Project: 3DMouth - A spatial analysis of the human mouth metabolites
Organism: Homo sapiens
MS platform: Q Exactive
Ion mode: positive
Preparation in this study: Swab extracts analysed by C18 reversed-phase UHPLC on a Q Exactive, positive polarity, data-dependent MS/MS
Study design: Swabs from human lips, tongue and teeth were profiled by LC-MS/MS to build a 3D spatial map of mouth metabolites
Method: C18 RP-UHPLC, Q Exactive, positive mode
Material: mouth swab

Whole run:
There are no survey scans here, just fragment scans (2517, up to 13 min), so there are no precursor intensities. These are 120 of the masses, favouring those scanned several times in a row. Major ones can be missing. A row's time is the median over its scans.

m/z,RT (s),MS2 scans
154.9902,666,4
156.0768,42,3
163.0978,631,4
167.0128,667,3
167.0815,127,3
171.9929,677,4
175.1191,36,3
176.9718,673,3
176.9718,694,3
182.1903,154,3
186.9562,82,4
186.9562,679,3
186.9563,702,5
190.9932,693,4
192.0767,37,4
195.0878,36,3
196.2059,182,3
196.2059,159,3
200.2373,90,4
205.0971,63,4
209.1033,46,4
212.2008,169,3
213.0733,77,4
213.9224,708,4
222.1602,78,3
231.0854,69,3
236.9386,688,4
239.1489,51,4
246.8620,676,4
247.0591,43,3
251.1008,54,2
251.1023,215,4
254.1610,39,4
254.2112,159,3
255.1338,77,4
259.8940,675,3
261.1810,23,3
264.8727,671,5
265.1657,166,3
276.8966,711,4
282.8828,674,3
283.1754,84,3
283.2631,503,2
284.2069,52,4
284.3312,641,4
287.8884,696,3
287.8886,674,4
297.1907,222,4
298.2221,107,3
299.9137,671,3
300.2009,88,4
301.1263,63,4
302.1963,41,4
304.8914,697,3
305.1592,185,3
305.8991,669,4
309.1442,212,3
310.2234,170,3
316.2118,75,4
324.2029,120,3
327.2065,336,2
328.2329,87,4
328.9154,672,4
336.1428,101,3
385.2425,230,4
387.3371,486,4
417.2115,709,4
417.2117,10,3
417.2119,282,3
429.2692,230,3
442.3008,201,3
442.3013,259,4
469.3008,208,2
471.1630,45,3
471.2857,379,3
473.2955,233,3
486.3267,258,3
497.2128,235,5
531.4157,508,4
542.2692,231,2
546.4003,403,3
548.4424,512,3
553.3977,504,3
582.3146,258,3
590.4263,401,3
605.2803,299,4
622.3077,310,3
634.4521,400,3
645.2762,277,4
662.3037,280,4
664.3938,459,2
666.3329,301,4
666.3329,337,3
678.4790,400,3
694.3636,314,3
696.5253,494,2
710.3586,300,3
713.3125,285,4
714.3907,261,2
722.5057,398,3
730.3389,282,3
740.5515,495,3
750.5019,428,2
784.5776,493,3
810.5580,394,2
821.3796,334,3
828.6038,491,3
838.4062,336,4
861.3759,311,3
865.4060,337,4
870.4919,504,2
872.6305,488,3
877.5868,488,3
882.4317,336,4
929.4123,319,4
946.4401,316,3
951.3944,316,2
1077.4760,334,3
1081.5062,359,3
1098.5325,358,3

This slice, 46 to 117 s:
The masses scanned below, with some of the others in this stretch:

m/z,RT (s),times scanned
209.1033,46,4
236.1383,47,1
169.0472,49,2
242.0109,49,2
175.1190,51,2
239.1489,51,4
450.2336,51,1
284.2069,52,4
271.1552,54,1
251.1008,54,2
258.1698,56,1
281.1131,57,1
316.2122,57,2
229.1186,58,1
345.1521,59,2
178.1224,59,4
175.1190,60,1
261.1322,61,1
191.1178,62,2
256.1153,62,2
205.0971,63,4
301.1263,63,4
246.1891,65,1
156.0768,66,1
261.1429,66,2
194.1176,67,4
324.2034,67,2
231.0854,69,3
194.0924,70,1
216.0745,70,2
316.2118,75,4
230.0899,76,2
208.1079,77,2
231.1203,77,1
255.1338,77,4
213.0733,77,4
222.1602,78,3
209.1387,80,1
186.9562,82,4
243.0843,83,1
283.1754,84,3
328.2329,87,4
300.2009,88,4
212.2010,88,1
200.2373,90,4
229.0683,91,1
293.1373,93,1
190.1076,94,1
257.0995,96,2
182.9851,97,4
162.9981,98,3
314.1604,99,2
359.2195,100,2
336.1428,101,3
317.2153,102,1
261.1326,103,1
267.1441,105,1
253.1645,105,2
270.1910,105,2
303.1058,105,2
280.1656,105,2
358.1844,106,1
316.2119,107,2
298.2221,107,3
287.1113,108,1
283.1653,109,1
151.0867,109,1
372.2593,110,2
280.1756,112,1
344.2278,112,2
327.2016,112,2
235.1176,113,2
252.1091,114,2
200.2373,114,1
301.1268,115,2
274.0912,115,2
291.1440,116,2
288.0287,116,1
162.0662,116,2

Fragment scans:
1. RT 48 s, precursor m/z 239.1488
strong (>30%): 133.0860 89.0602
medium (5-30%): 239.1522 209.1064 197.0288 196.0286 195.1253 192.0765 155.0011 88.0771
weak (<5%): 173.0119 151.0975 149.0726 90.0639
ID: [M+H]+ of C10H22O6; a weak lead is pentaethylene glycol, OCCOCCOCCOCCOCCO or something close to it. Estimated probability 0.58. Class: Organooxygen compounds.
Fragment ions: 89.0602 C4H9O2+; 151.0975 C6H15O4+ loss of C4H8O2; 239.1522 precursor
Ranked candidates for C10H22O6 [M+H]+: pentaethylene glycol, OCCOCCOCCOCCOCCO: 0.43; other: 0.57

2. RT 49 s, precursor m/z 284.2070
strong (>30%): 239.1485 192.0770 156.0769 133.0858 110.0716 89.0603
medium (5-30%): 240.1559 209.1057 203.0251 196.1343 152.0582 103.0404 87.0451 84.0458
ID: C12H30NO6+; most likely C12H26O6 as [M+NH4]+. No structure assigned. Estimated probability 0.76. Class: Organooxygen compounds. A better scan would help confirm this.
Fragment ions: 87.0451 C4H7O2+; 89.0603 C4H9O2+; 196.1343 C11H18NO2+; 239.1485 C10H23O6+ loss of C2H7N

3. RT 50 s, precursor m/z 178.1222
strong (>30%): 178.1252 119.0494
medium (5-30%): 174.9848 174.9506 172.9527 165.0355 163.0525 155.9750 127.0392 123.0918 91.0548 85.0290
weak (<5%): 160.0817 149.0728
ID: Neutral losses: C3H9N to 119.0494. Fragments with one fitting formula: 123.0918 C7H11N2+, 91.0548 C7H7+.

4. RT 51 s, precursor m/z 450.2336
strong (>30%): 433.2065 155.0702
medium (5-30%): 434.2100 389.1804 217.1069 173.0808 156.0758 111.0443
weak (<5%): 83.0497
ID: Likely 1,4,7,14,17,20-hexaoxacyclohexacosane-8,13,21,26-tetrone, O=C1CCCCC(=O)OCCOCCOC(=O)CCCCC(=O)OCCOCCO1 (C20H32O10, [M+NH4]+). Estimated probability 0.74. Class: Carboxylic acids and derivatives.
Fragment ions: 83.0497 C5H7O+; 111.0443 C6H7O2+; 217.1069 C10H17O5+; 389.1804 C18H29O9+ loss of C2H7NO; 433.2065 C20H33O10+ loss of NH3
Ranked candidates for C20H32O10 [M+NH4]+: 1,4,7,14,17,20-hexaoxacyclohexacosane-8,13,21,26-tetrone, O=C1CCCCC(=O)OCCOCCOC(=O)CCCCC(=O)OCCOCCO1: 0.74; other: 0.26

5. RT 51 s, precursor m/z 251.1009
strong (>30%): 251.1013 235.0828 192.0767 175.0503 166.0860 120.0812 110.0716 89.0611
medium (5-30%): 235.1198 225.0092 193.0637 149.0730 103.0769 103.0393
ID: Ion formula C10H16N2NaO4+; adduct and structure open. This ion alone may not settle the call.

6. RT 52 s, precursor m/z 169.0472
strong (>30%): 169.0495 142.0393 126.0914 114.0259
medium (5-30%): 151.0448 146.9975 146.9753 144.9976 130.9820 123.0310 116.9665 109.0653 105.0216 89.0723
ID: Tentative composition C6H10NaO4+. A better scan would help confirm this. Some main peaks are unassigned, so the spectrum may be mixed.

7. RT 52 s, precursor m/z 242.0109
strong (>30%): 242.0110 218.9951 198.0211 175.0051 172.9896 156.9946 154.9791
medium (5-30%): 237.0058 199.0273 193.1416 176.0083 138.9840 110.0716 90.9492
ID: Reads as iron adduct ion (FeC8H12NO4+). Estimated probability 0.91.

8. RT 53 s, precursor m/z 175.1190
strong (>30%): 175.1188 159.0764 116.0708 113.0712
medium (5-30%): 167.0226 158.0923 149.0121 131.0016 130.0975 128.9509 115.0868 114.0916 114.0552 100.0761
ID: Ion formula C6H15N4O2+; adduct and structure open. Estimated probability 0.92.
Fragment ions: 100.0761 C5H10NO+ loss of CH5N3O; 113.0712 C5H9N2O+ loss of CH6N2O; 114.0552 C5H8NO2+ loss of CH7N3; 115.0868 C5H11N2O+ loss of CH4N2O; 116.0708 C5H10NO2+ loss of CH5N3; 130.0975 C5H12N3O+ loss of CH3NO; 158.0923 C6H12N3O2+ loss of NH3; 175.1188 precursor

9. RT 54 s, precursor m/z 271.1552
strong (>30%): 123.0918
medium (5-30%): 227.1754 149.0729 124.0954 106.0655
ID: Tentative composition C15H19N4O+. A better scan would help confirm this. Estimated probability 0.73.
Fragment ions: 106.0655 C7H8N+; 123.0918 C7H11N2+
Ranked candidates for C15H18N4O [M+H]+: 1,3-bis(5-amino-2-methylphenyl)urea, Cc1ccc(N)cc1NC(=O)Nc1cc(N)ccc1C: 0.23; 1,3-bis(3-amino-4-methylphenyl)urea, Cc1ccc(NC(=O)Nc2ccc(C)c(N)c2)cc1N: 0.06; other: 0.71

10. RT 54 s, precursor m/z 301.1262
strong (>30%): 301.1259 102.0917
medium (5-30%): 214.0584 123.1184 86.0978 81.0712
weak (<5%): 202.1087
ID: C13H18N4NaO3+; most likely C13H18N4O3 as [M+Na]+. No structure assigned. This ion alone may not settle the call. Estimated probability 0.71.
Fragment ions: 102.0917 C5H12NO+; 214.0584 C9H9N3NaO2+ loss of C4H9NO; 301.1259 precursor

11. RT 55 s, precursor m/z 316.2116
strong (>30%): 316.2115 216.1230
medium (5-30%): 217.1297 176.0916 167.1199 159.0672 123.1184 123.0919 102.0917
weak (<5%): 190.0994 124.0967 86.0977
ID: C16H30NO5+; most likely C16H29NO5 as [M+H]+. No structure assigned. A better scan would help confirm this. Estimated probability 0.87.
Fragment ions: 102.0917 C5H12NO+; 176.0916 C7H14NO4+; 216.1230 C10H18NO4+; 316.2115 precursor
Ranked candidates for C16H29NO5 [M+H]+: COC(=O)CCC(=O)OCCN1C(C)(C)CC(O)CC1(C)C: 0.19; other: 0.81

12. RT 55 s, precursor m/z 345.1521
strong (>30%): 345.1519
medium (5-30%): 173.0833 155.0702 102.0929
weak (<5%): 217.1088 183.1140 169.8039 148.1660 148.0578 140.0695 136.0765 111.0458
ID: Tentative composition C14H26NaO8+. This ion alone may not settle the call.

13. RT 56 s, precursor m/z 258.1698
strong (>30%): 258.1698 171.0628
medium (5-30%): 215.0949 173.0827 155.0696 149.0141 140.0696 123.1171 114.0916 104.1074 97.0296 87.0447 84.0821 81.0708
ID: Tentative composition C13H24NO4+. A better scan would help confirm this.

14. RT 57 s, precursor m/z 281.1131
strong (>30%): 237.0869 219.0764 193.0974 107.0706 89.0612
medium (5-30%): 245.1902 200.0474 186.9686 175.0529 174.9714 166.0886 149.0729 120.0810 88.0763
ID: Fragments with one fitting formula: 120.0810 C8H10N+, 107.0706 C4H11O3+, 88.0763 C4H10NO+.

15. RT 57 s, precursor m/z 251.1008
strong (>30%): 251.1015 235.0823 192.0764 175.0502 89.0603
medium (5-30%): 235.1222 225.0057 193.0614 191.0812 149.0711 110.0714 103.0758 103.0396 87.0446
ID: [M+Na]+ of C10H16N2O4; a weak lead is Pyroglutamylvaline, CC(C)C(NC(=O)C1CCC(=O)N1)C(=O)O or something close to it. Estimated probability 0.57. Class: Carboxylic acids and derivatives. This ion alone may not settle the call.
Fragment ions: 87.0446 C4H7O2+; 89.0603 C4H9O2+; 103.0396 C4H7O3+; 103.0758 C5H11O2+; 149.0711 C8H9N2O+; 191.0812 C10H11N2O2+; 235.0823 C10H14NNaO4+•; 251.1015 precursor

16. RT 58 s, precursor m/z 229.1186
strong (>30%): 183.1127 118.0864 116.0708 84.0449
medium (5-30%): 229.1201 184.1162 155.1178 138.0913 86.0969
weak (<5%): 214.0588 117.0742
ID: Comes out with scan 15, and together they fit one molecule, C10H16N2O4, as [M+Na]+ there and [M+H]+ here. Formula C10H16N2O4, ion [M+H]+. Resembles Pyroglutamylvaline (C(C)(C)C(NC(=O)C1CCC(=O)N1)C(=O)O) but not peak for peak; possibly an isomer. Class: Organic acids and derivatives / Carboxylic acids and derivatives.
Fragment ions: 84.0449 C4H6NO+; 86.0969 C5H12N+; 116.0708 C5H10NO2+; 118.0864 C5H12NO2+; 138.0913 C8H12NO+ loss of C2H5NO3; 155.1178 C8H15N2O+ loss of C2H2O3; 183.1127 C9H15N2O2+ loss of CH2O2; 229.1201 precursor

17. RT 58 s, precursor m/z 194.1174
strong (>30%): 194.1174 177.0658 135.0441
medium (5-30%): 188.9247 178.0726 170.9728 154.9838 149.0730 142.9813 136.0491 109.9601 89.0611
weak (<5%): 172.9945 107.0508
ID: Ion formula C11H16NO2+; adduct and structure open.

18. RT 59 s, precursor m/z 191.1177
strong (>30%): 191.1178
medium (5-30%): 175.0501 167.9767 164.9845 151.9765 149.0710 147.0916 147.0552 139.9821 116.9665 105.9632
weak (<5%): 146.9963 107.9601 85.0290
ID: Tentative composition C11H15N2O+.

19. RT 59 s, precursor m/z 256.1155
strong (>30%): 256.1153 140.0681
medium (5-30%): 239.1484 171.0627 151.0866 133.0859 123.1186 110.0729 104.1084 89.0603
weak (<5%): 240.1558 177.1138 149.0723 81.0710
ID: C10H19NNaO5+; most likely C10H19NO5 as [M+Na]+. No structure assigned. A better scan would help confirm this. Estimated probability 0.84.
Fragment ions: 81.0710 C6H9+; 89.0603 C4H9O2+; 140.0681 C5H11NNaO2+; 171.0627 C6H12NaO4+ loss of C4H7NO; 256.1153 precursor

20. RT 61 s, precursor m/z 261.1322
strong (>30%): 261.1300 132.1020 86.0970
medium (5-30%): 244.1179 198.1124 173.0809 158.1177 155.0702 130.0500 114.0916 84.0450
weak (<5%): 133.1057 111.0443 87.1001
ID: Fragments with one fitting formula: 86.0970 C5H12N+, 84.0450 C4H6NO+.

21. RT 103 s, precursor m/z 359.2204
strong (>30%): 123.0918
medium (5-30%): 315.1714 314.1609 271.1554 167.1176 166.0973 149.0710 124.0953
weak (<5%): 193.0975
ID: Tentative composition C18H27N6O2+. Estimated probability 0.65.
Fragment ions: 123.0918 C7H11N2+; 149.0710 C8H9N2O+; 166.0973 C8H12N3O+; 167.1176 C9H15N2O+; 193.0975 C10H13N2O2+; 271.1554 C15H19N4O+ loss of C3H8N2O; 314.1609 C16H20N5O2+ loss of C2H7N

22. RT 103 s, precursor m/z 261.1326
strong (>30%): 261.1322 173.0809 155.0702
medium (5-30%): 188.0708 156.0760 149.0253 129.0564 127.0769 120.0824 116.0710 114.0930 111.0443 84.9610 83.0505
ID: Reads as magnesium adduct ion (MgC12H19N3O2+). Estimated probability 0.65.

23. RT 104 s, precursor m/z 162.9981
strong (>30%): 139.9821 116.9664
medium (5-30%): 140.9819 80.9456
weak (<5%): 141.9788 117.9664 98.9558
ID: Reads as inorganic or metal-containing ion. Estimated probability 0.80.

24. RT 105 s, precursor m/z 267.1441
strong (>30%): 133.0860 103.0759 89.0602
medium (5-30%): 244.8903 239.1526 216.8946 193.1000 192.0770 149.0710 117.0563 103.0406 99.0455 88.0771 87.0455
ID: C11H23O7+; most likely C11H22O7 as [M+H]+. No structure assigned. A better scan would help confirm this. Estimated probability 0.80.
Fragment ions: 89.0602 C4H9O2+; 103.0759 C5H11O2+

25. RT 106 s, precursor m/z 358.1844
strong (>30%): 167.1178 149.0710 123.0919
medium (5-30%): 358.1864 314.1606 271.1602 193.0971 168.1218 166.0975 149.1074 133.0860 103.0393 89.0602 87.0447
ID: C18H24N5O3+; most likely C18H23N5O3 as [M+H]+. No structure assigned. Estimated probability 0.86.
Fragment ions: 87.0447 C4H7O2+; 103.0393 C4H7O3+; 123.0919 C7H11N2+; 149.0710 C8H9N2O+; 149.1074 C9H13N2+; 166.0975 C8H12N3O+; 167.1178 C9H15N2O+; 193.0971 C10H13N2O2+; 314.1606 C16H20N5O2+ loss of C2H4O; 358.1864 precursor

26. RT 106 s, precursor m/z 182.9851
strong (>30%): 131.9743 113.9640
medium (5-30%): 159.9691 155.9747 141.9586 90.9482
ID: Reads as inorganic or metal-containing ion. Estimated probability 0.80.

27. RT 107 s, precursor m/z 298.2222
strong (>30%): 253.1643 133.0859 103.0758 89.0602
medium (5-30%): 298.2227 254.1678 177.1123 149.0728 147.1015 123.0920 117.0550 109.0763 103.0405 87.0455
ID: Tentative composition C13H32NO6+. Estimated probability 0.57.
Fragment ions: 89.0602 C4H9O2+; 103.0758 C5H11O2+; 117.0550 C5H9O3+; 147.1015 C7H15O3+; 253.1643 C11H25O6+ loss of C2H7N; 298.2227 precursor

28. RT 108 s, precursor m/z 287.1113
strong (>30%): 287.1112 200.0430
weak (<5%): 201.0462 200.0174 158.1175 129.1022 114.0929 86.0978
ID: C12H16N4NaO3+; most likely C12H16N4O3 as [M+Na]+. No structure assigned. This ion alone may not settle the call. Estimated probability 0.81.
Fragment ions: 129.1022 C6H13N2O+; 200.0430 C8H7N3NaO2+ loss of C4H9NO; 287.1112 precursor

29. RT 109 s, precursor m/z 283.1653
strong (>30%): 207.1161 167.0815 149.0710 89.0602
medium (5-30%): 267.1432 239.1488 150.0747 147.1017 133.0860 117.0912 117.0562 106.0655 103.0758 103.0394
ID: Tentative composition C14H23N2O4+. Estimated probability 0.53.
Fragment ions: 103.0394 C4H7O3+; 103.0758 C5H11O2+; 106.0655 C7H8N+; 117.0912 C6H13O2+; 147.1017 C7H15O3+; 149.0710 C8H9N2O+; 167.0815 C8H11N2O2+

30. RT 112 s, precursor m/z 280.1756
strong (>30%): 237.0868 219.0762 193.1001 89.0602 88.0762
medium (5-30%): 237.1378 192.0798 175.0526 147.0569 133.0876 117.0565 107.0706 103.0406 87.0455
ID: Tentative composition C12H26NO6+. Some main peaks are unassigned, so the spectrum may be mixed.

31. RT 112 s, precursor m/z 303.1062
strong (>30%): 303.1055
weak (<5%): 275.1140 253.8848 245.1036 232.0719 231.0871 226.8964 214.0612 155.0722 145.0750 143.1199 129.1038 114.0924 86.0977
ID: Tentative composition C12H16N4NaO4+. A better scan would help confirm this.

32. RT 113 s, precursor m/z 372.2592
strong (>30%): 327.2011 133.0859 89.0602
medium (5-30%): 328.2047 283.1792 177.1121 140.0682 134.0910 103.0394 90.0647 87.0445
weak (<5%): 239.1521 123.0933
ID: C16H38NO8+; most likely C16H34O8 as [M+NH4]+. No structure assigned. Estimated probability 0.87. Class: Organooxygen compounds.
Fragment ions: 87.0445 C4H7O2+; 89.0602 C4H9O2+; 103.0394 C4H7O3+; 177.1121 C8H17O4+; 327.2011 C14H31O8+ loss of C2H7N

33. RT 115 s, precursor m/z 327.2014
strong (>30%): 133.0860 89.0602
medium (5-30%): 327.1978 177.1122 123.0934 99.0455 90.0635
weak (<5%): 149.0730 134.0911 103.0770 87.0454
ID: Likely heptaethylene glycol, OCCOCCOCCOCCOCCOCCOCCO (C14H30O8, [M+H]+). Estimated probability 0.78. Class: Organooxygen compounds. A better scan would help confirm this.
Fragment ions: 89.0602 C4H9O2+ (*CCOCCO); 177.1122 C8H17O4+ (*CCOCCOCCOCCO)
Ranked candidates for C14H30O8 [M+H]+: heptaethylene glycol, OCCOCCOCCOCCOCCOCCOCCO: 0.78; other: 0.22

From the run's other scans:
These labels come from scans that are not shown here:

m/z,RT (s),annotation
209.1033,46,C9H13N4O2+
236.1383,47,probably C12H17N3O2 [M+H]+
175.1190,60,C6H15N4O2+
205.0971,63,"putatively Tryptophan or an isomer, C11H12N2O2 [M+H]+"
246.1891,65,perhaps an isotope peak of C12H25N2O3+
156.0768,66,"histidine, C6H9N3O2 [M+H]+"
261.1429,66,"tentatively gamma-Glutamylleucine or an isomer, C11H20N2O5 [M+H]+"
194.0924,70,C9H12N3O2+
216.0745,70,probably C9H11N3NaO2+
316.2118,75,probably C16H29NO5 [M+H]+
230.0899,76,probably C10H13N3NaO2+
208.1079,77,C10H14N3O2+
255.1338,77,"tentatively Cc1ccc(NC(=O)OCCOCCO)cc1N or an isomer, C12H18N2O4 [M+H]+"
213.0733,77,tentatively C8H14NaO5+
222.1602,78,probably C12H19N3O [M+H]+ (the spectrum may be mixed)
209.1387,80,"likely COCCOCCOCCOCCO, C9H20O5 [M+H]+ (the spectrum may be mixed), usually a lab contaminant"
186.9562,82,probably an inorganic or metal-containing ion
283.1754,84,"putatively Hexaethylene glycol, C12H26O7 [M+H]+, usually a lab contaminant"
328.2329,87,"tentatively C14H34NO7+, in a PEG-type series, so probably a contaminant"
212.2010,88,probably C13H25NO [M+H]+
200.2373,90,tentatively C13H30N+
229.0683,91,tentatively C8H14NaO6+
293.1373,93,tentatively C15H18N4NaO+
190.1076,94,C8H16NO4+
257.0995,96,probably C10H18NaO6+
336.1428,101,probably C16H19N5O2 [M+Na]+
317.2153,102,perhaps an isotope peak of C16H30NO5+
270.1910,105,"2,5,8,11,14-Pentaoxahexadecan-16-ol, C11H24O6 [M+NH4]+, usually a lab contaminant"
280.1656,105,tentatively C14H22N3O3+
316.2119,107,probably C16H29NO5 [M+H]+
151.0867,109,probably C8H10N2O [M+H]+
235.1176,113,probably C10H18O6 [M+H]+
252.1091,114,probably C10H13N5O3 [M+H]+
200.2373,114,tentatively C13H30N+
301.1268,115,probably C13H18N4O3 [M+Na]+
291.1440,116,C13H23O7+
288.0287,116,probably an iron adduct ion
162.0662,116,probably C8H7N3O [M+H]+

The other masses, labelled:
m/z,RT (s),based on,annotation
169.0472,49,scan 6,tentatively C6H10NaO4+ (the spectrum may be mixed)
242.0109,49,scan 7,probably an iron adduct ion
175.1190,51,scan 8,C6H15N4O2+
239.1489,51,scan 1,"tentatively pentaethylene glycol or an isomer, C10H22O6 [M+H]+, usually a lab contaminant"
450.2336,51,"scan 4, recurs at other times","likely 1,4,7,14,17,20-hexaoxacyclohexacosane-8,13,21,26-tetrone, C20H32O10 [M+NH4]+, usually a lab contaminant (perhaps background, or a peak's tail)"
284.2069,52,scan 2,probably C12H26O6 [M+NH4]+
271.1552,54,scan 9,tentatively C15H19N4O+
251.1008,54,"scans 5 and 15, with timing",probably [M+Na]+ of the molecule that gives 229.1186 (tentatively Pyroglutamylvaline or an isomer)
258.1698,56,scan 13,tentatively C13H24NO4+
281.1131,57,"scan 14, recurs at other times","not assigned (perhaps background, or a peak's tail)"
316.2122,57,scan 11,probably C16H29NO5 [M+H]+
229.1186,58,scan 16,"tentatively Pyroglutamylvaline or an isomer, C10H16N2O4 [M+H]+"
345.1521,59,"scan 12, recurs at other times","tentatively C14H26NaO8+ (perhaps background, or a peak's tail)"
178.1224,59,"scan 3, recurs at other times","not assigned (perhaps background, or a peak's tail)"
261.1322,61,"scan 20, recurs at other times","not assigned (perhaps background, or a peak's tail)"
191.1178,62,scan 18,tentatively C11H15N2O+
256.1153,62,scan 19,probably C10H19NO5 [M+Na]+
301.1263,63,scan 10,probably C13H18N4O3 [M+Na]+
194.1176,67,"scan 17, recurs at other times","probably C11H16NO2+ (perhaps background, or a peak's tail)"
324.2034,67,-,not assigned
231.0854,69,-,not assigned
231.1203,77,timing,"probably [M+Na]+ of the molecule that gives 209.1387 (likely COCCOCCOCCOCCO), usually a lab contaminant"
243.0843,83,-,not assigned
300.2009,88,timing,"probably [M+NH4]+ of the molecule that gives 283.1754 (putatively Hexaethylene glycol), usually a lab contaminant"
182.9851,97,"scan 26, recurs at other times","probably an inorganic or metal-containing ion (perhaps background, or a peak's tail)"
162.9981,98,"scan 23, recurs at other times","probably an inorganic or metal-containing ion (perhaps background, or a peak's tail)"
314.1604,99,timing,probably [M+H]+ of the molecule that gives 336.1428 (C16H19N5O2)
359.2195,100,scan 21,tentatively C18H27N6O2+
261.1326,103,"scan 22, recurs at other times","probably a magnesium adduct ion (perhaps background, or a peak's tail)"
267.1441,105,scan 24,probably C11H22O7 [M+H]+
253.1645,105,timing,"probably [M+H]+ of the molecule that gives 270.1910 (2,5,8,11,14-Pentaoxahexadecan-16-ol), usually a lab contaminant"
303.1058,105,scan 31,tentatively C12H16N4NaO4+
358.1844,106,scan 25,probably C18H23N5O3 [M+H]+
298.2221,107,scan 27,"tentatively C13H32NO6+, in a PEG-type series, so probably a contaminant"
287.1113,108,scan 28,probably C12H16N4O3 [M+Na]+
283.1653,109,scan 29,tentatively C14H23N2O4+
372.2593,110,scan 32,"probably C16H34O8 [M+NH4]+, in a PEG-type series, so probably a contaminant"
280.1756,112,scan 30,tentatively C12H26NO6+ (the spectrum may be mixed)
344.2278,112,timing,"probably [M+NH4]+ of the molecule that gives 327.2016 (likely heptaethylene glycol), usually a lab contaminant"
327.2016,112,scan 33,"likely heptaethylene glycol, C14H30O8 [M+H]+, usually a lab contaminant"
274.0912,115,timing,probably [M+Na]+ of the molecule that gives 252.1091 (C10H13N5O3)

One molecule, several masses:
- At 58 s, 2 masses probably come from one molecule, tentatively Pyroglutamylvaline or an isomer (C10H16N2O4): 229.1186 [M+H]+ and 251.1008 [M+Na]+.
- At 80 s, 2 masses probably come from one molecule, likely COCCOCCOCCOCCO (C9H20O5), usually a lab contaminant: 209.1387 [M+H]+ and 231.1203 [M+Na]+.
- At 84 s, 2 masses probably come from one molecule, putatively Hexaethylene glycol (C12H26O7), usually a lab contaminant: 283.1754 [M+H]+ and 300.2009 [M+NH4]+.
- At 101 s, 2 masses probably come from one molecule, C16H19N5O2: 336.1428 [M+Na]+ and 314.1604 [M+H]+.
- At 105 s, 2 masses probably come from one molecule, 2,5,8,11,14-Pentaoxahexadecan-16-ol (C11H24O6), usually a lab contaminant: 270.1910 [M+NH4]+ and 253.1645 [M+H]+.
- At 112 s, 2 masses probably come from one molecule, likely heptaethylene glycol (C14H30O8), usually a lab contaminant: 327.2016 [M+H]+ and 344.2278 [M+NH4]+.
- At 114 s, 2 masses probably come from one molecule, C10H13N5O3: 252.1091 [M+H]+ and 274.0912 [M+Na]+.